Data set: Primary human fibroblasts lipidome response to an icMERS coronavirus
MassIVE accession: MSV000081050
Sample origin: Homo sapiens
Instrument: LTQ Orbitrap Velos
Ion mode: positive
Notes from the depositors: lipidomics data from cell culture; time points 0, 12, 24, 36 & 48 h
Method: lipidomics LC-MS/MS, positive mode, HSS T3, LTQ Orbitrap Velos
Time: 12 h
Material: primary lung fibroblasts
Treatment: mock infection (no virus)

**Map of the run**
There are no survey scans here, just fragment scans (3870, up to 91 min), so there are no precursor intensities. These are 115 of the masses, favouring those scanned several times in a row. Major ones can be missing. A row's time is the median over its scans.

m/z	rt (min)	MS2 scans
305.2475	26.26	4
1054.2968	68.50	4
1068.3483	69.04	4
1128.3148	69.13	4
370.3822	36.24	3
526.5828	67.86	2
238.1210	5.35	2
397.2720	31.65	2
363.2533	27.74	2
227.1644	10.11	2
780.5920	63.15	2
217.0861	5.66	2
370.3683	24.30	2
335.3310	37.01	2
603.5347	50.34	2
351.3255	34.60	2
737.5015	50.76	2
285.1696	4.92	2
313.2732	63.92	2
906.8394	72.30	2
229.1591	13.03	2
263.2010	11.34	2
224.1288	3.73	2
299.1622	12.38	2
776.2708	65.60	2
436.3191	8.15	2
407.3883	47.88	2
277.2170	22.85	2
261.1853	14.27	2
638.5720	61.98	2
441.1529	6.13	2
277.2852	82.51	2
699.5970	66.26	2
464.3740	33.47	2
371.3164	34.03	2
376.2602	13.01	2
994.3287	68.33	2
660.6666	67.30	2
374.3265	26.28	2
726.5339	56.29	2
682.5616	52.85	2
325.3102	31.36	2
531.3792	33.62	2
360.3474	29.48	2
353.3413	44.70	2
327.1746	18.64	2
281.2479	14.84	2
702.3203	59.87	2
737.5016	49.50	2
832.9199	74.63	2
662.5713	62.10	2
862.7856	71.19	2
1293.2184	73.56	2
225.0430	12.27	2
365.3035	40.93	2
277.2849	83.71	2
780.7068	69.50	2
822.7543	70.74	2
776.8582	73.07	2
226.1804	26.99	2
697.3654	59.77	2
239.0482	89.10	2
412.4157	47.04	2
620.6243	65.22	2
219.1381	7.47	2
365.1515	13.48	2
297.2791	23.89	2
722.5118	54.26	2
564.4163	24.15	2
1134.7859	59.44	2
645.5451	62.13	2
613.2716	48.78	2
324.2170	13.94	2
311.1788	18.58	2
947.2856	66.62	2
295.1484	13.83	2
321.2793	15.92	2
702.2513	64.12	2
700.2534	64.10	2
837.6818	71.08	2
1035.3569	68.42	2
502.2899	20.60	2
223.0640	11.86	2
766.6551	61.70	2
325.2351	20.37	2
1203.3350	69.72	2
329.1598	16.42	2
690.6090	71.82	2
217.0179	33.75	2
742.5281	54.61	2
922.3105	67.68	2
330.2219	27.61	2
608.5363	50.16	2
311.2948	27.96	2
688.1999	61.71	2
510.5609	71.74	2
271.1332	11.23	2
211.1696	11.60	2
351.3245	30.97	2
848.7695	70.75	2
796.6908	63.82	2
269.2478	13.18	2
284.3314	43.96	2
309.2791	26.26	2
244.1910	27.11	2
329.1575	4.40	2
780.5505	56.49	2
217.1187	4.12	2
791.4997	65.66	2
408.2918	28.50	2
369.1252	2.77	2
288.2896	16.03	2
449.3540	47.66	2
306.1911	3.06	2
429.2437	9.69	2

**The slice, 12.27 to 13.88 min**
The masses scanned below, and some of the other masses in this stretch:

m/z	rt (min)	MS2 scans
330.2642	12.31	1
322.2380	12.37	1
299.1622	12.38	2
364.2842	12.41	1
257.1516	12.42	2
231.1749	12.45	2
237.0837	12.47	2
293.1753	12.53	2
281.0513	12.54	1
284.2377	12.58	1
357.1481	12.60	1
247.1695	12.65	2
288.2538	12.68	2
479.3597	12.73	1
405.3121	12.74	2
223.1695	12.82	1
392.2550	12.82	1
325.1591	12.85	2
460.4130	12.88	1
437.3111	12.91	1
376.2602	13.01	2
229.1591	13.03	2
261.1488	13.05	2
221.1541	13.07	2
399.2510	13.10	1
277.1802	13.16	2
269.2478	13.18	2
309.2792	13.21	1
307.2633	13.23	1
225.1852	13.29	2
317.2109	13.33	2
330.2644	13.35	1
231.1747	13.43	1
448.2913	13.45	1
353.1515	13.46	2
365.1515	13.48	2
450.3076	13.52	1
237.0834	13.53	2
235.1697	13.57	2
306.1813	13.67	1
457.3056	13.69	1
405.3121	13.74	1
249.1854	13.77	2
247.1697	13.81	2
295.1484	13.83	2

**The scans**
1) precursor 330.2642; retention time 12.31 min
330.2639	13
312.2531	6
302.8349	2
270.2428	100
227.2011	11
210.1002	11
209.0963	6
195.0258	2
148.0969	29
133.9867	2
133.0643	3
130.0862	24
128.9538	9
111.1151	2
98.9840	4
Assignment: Likely formula C18H35NO4 ([M+H]+, ion C18H36NO4+).
Possible structures for C18H35NO4 [M+H]+ (probability):
  2-[dodecanoyl(2-hydroxyethyl)amino]ethyl acetate, CCCCCCCCCCCC(=O)N(CCO)CCOC(C)=O: 0.20
  CCCCCCCCCCCCNC(C(=O)O)C(C)OC(C)=O: 0.04
  something else: 0.76
Fragment ions:
  130.0862 C6H12NO2+
  148.0969 C6H14NO3+
  227.2011 C14H27O2+
  270.2428 C16H32NO2+
  312.2531 C18H34NO3+
  330.2639 C18H36NO4+ precursor

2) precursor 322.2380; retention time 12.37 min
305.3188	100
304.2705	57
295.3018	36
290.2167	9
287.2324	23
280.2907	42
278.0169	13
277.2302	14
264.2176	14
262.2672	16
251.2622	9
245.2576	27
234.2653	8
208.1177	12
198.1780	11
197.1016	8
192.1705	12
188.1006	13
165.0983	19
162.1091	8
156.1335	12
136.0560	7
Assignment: Tentative composition C19H32NO3+. A better scan would help confirm this. Much of the strong signal is not assigned to this ion.

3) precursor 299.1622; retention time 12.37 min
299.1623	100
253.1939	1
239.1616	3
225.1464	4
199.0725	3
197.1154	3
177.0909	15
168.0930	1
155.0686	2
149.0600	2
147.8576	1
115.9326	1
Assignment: Tentative composition C17H24NaO3+. This ion alone may not settle the call.
Fragment ions:
  149.0600 C9H9O2+
  155.0686 C6H12NaO3+
  177.0909 C11H13O2+
  197.1154 C9H18NaO3+
  199.0725 C11H12NaO2+
  299.1623 C17H24NaO3+ precursor

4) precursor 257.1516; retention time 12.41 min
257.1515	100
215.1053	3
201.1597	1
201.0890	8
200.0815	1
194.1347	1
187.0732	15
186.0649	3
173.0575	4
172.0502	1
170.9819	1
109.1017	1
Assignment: Likely formula C15H22O2 ([M+Na]+, ion C15H22NaO2+). This ion alone may not settle the call.
Fragment ions:
  109.1017 C8H13+
  173.0575 C9H10NaO2+
  186.0649 C10H11NaO2+•
  187.0732 C10H12NaO2+
  201.0890 C11H14NaO2+
  215.1053 C12H16NaO2+
  257.1515 C15H22NaO2+ precursor

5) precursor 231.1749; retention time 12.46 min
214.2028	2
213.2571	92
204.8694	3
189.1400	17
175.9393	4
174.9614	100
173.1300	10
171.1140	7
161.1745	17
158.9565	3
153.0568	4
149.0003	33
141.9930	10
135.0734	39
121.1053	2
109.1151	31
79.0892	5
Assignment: The ion is C16H23O+. A better scan would help confirm this. Much of the strong signal is not assigned to this ion.

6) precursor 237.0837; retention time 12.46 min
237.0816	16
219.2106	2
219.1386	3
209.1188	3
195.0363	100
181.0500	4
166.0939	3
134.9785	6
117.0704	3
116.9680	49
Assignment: Likely inorganic or metal-containing ion.

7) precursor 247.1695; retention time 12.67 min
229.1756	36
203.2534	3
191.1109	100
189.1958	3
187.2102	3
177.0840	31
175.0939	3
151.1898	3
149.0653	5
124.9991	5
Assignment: The ion is C16H23O2+. A better scan would help confirm this. Much of the strong signal is not assigned to this ion.

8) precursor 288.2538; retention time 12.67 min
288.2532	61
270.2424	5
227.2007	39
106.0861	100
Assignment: [M+H]+ of C16H33NO3; a weak lead is Lauryl diethanolamide, CCCCCCCCCCCC(=O)N(CCO)CCO or something close to it.
Fragment ions:
  106.0861 C4H12NO2+
  227.2007 C14H27O2+
  270.2424 C16H32NO2+
  288.2532 C16H34NO3+ precursor

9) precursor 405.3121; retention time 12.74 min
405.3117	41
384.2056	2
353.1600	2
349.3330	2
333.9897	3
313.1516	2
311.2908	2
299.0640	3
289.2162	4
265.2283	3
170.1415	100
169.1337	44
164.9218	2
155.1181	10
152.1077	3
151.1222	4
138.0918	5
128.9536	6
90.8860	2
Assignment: Formula candidates: C24H41N2O3+ 0.65. Top candidate: [M+H]+ of C24H40N2O3. Assuming C24H41N2O3+: peaks explained: 169.1337 C9H17N2O+, 155.1181 C8H15N2O+, 138.0918 C8H12NO+. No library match.

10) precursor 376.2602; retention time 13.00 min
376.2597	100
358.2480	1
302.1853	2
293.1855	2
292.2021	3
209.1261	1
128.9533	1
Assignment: [M+H]+ of C21H33N3O3; a weak lead is CC(C)(C)C(=O)Nc1cc(NC(=O)C(C)(C)C)cc(NC(=O)C(C)(C)C)c1 or something close to it.
Possible structures for C21H33N3O3 [M+H]+ (probability):
  CC(C)(C)C(=O)Nc1cc(NC(=O)C(C)(C)C)cc(NC(=O)C(C)(C)C)c1: 0.43
  something else: 0.57
Fragment ions:
  292.2021 C16H26N3O2+
  293.1855 C16H25N2O3+
  302.1853 C17H24N3O2+
  358.2480 C21H32N3O2+
  376.2597 C21H34N3O3+ precursor

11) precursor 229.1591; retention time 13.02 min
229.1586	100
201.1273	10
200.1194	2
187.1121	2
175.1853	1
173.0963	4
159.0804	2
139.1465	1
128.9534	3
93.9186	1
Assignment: The ion is C16H21O+.
Fragment ions:
  159.0804 C11H11O+
  173.0963 C12H13O+
  187.1121 C13H15O+
  200.1194 C14H16O+•
  201.1273 C14H17O+
  229.1586 C16H21O+ precursor

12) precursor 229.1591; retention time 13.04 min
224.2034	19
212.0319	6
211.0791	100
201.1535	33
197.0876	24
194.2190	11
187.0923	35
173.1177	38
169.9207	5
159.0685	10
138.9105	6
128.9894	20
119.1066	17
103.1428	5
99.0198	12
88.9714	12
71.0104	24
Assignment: The ion is C16H21O+. A better scan would help confirm this. Much of the strong signal is not assigned to this ion.

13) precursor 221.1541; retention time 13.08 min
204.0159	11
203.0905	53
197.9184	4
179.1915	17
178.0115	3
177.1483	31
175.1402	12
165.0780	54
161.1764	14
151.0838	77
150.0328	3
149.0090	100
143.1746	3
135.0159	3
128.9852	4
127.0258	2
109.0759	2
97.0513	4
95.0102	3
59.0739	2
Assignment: The ion is C14H21O2+. A better scan would help confirm this. Much of the strong signal is not assigned to this ion.

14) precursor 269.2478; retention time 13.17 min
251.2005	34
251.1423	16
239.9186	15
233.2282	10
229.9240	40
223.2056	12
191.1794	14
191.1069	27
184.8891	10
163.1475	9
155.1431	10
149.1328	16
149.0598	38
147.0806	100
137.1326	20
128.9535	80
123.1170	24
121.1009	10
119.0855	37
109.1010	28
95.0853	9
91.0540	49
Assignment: Likely formula C17H32O2 ([M+H]+, ion C17H33O2+).

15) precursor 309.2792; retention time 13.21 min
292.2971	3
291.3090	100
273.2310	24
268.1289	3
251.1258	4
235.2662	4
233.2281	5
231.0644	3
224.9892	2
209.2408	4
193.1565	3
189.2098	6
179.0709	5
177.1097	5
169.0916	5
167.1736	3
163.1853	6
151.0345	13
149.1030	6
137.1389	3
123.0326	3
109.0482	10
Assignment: The ion is C20H37O2+. A better scan would help confirm this. Much of the strong signal is not assigned to this ion.

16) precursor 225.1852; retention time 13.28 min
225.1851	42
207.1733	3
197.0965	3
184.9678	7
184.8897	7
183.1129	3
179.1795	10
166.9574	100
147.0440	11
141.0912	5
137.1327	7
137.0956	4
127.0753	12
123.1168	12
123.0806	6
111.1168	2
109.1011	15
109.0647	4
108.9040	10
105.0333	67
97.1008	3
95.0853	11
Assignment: Likely formula C14H24O2 ([M+H]+, ion C14H25O2+).

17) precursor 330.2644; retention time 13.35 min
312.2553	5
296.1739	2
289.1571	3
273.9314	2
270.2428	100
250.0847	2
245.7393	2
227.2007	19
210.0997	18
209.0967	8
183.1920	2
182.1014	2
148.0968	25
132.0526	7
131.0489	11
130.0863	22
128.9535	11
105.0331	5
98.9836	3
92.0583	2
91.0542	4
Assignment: Likely formula C18H35NO4 ([M+H]+, ion C18H36NO4+). Likely class: Fatty Acyls.
Possible structures for C18H35NO4 [M+H]+ (probability):
  2-[dodecanoyl(2-hydroxyethyl)amino]ethyl acetate, CCCCCCCCCCCC(=O)N(CCO)CCOC(C)=O: 0.20
  CCCCCCCCCCCCNC(C(=O)O)C(C)OC(C)=O: 0.04
  something else: 0.76
Fragment ions:
  105.0331 C7H5O+
  130.0863 C6H12NO2+
  131.0489 C9H7O+
  148.0968 C6H14NO3+
  227.2007 C14H27O2+
  270.2428 C16H32NO2+

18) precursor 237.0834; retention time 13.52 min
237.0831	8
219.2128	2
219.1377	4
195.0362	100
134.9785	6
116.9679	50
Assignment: Likely inorganic or metal-containing ion.

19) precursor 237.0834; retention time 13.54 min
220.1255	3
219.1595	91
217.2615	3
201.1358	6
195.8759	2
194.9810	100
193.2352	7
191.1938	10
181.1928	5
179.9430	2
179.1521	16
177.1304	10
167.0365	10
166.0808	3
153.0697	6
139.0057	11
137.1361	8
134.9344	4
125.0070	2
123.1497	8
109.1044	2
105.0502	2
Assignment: Likely inorganic or metal-containing ion. A better scan would help confirm this.

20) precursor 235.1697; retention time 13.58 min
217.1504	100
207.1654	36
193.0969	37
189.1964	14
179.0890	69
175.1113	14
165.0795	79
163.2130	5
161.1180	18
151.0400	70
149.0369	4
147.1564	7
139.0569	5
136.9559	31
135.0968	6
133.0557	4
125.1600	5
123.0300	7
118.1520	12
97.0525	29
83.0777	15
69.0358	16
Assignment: The ion is C15H23O2+. A better scan would help confirm this. Much of the strong signal is not assigned to this ion.

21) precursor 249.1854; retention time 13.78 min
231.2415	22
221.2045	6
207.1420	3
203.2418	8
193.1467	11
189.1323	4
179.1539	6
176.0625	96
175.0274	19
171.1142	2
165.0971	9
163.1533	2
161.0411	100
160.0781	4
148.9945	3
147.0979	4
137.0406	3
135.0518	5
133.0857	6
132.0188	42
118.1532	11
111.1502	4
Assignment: The ion is C16H25O2+. A better scan would help confirm this. Much of the strong signal is not assigned to this ion.

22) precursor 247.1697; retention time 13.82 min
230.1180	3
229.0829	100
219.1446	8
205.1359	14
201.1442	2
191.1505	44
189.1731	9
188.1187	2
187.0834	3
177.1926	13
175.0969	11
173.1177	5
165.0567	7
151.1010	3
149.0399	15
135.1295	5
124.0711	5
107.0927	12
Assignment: The ion is C16H23O2+. A better scan would help confirm this. Much of the strong signal is not assigned to this ion.

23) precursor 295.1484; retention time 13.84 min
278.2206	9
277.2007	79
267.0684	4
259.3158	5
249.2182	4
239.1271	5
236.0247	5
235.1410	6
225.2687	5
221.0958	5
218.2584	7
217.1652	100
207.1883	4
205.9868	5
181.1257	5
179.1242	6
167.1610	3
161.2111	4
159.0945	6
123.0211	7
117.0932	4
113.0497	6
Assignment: Tentative composition C23H19+. A better scan would help confirm this. Much of the strong signal is not assigned to this ion.

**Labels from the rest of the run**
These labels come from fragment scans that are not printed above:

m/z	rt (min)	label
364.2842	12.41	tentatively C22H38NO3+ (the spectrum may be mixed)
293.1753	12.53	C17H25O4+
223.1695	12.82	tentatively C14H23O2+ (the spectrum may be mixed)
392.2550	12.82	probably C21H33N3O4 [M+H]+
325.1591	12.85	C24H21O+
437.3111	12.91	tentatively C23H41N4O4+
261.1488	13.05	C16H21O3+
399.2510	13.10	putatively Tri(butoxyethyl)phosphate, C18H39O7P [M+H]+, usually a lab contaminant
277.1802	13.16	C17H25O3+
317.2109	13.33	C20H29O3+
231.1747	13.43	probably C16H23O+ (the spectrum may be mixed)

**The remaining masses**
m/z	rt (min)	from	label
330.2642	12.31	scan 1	probably C18H35NO4 [M+H]+
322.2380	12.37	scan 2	tentatively C19H32NO3+ (the spectrum may be mixed)
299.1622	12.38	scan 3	tentatively C17H24NaO3+
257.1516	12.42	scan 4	probably C15H22O2 [M+Na]+
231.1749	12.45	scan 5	probably C16H23O+ (the spectrum may be mixed)
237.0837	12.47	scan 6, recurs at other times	probably an inorganic or metal-containing ion (perhaps background, or a peak's tail)
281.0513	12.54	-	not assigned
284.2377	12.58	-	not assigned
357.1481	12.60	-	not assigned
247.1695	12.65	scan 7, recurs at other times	probably C16H23O2+ (the spectrum may be mixed) (perhaps background, or a peak's tail)
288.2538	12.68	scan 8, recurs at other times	tentatively Lauryl diethanolamide or an isomer, C16H33NO3 [M+H]+, usually a lab contaminant (perhaps background, or a peak's tail)
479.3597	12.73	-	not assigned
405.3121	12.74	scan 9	not assigned
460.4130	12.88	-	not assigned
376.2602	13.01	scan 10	tentatively CC(C)(C)C(=O)Nc1cc(NC(=O)C(C)(C)C)cc(NC(=O)C(C)(C)C)c1 or an isomer, C21H33N3O3 [M+H]+, usually a lab contaminant
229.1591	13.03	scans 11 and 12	C16H21O+
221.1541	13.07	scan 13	probably C14H21O2+ (the spectrum may be mixed)
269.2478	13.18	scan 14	probably C17H32O2 [M+H]+
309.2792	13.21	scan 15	probably C20H37O2+ (the spectrum may be mixed)
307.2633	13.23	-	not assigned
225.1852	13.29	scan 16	probably C14H24O2 [M+H]+
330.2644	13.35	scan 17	probably C18H35NO4 [M+H]+
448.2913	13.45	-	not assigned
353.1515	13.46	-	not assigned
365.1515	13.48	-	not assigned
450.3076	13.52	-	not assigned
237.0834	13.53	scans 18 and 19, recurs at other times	probably an inorganic or metal-containing ion (perhaps background, or a peak's tail)
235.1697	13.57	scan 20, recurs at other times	probably C15H23O2+ (the spectrum may be mixed) (perhaps background, or a peak's tail)
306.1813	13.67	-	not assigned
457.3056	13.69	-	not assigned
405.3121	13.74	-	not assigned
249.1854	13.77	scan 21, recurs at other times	probably C16H25O2+ (the spectrum may be mixed) (perhaps background, or a peak's tail)
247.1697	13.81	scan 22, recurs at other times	probably C16H23O2+ (the spectrum may be mixed) (perhaps background, or a peak's tail)
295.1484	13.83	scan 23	tentatively C23H19+ (the spectrum may be mixed)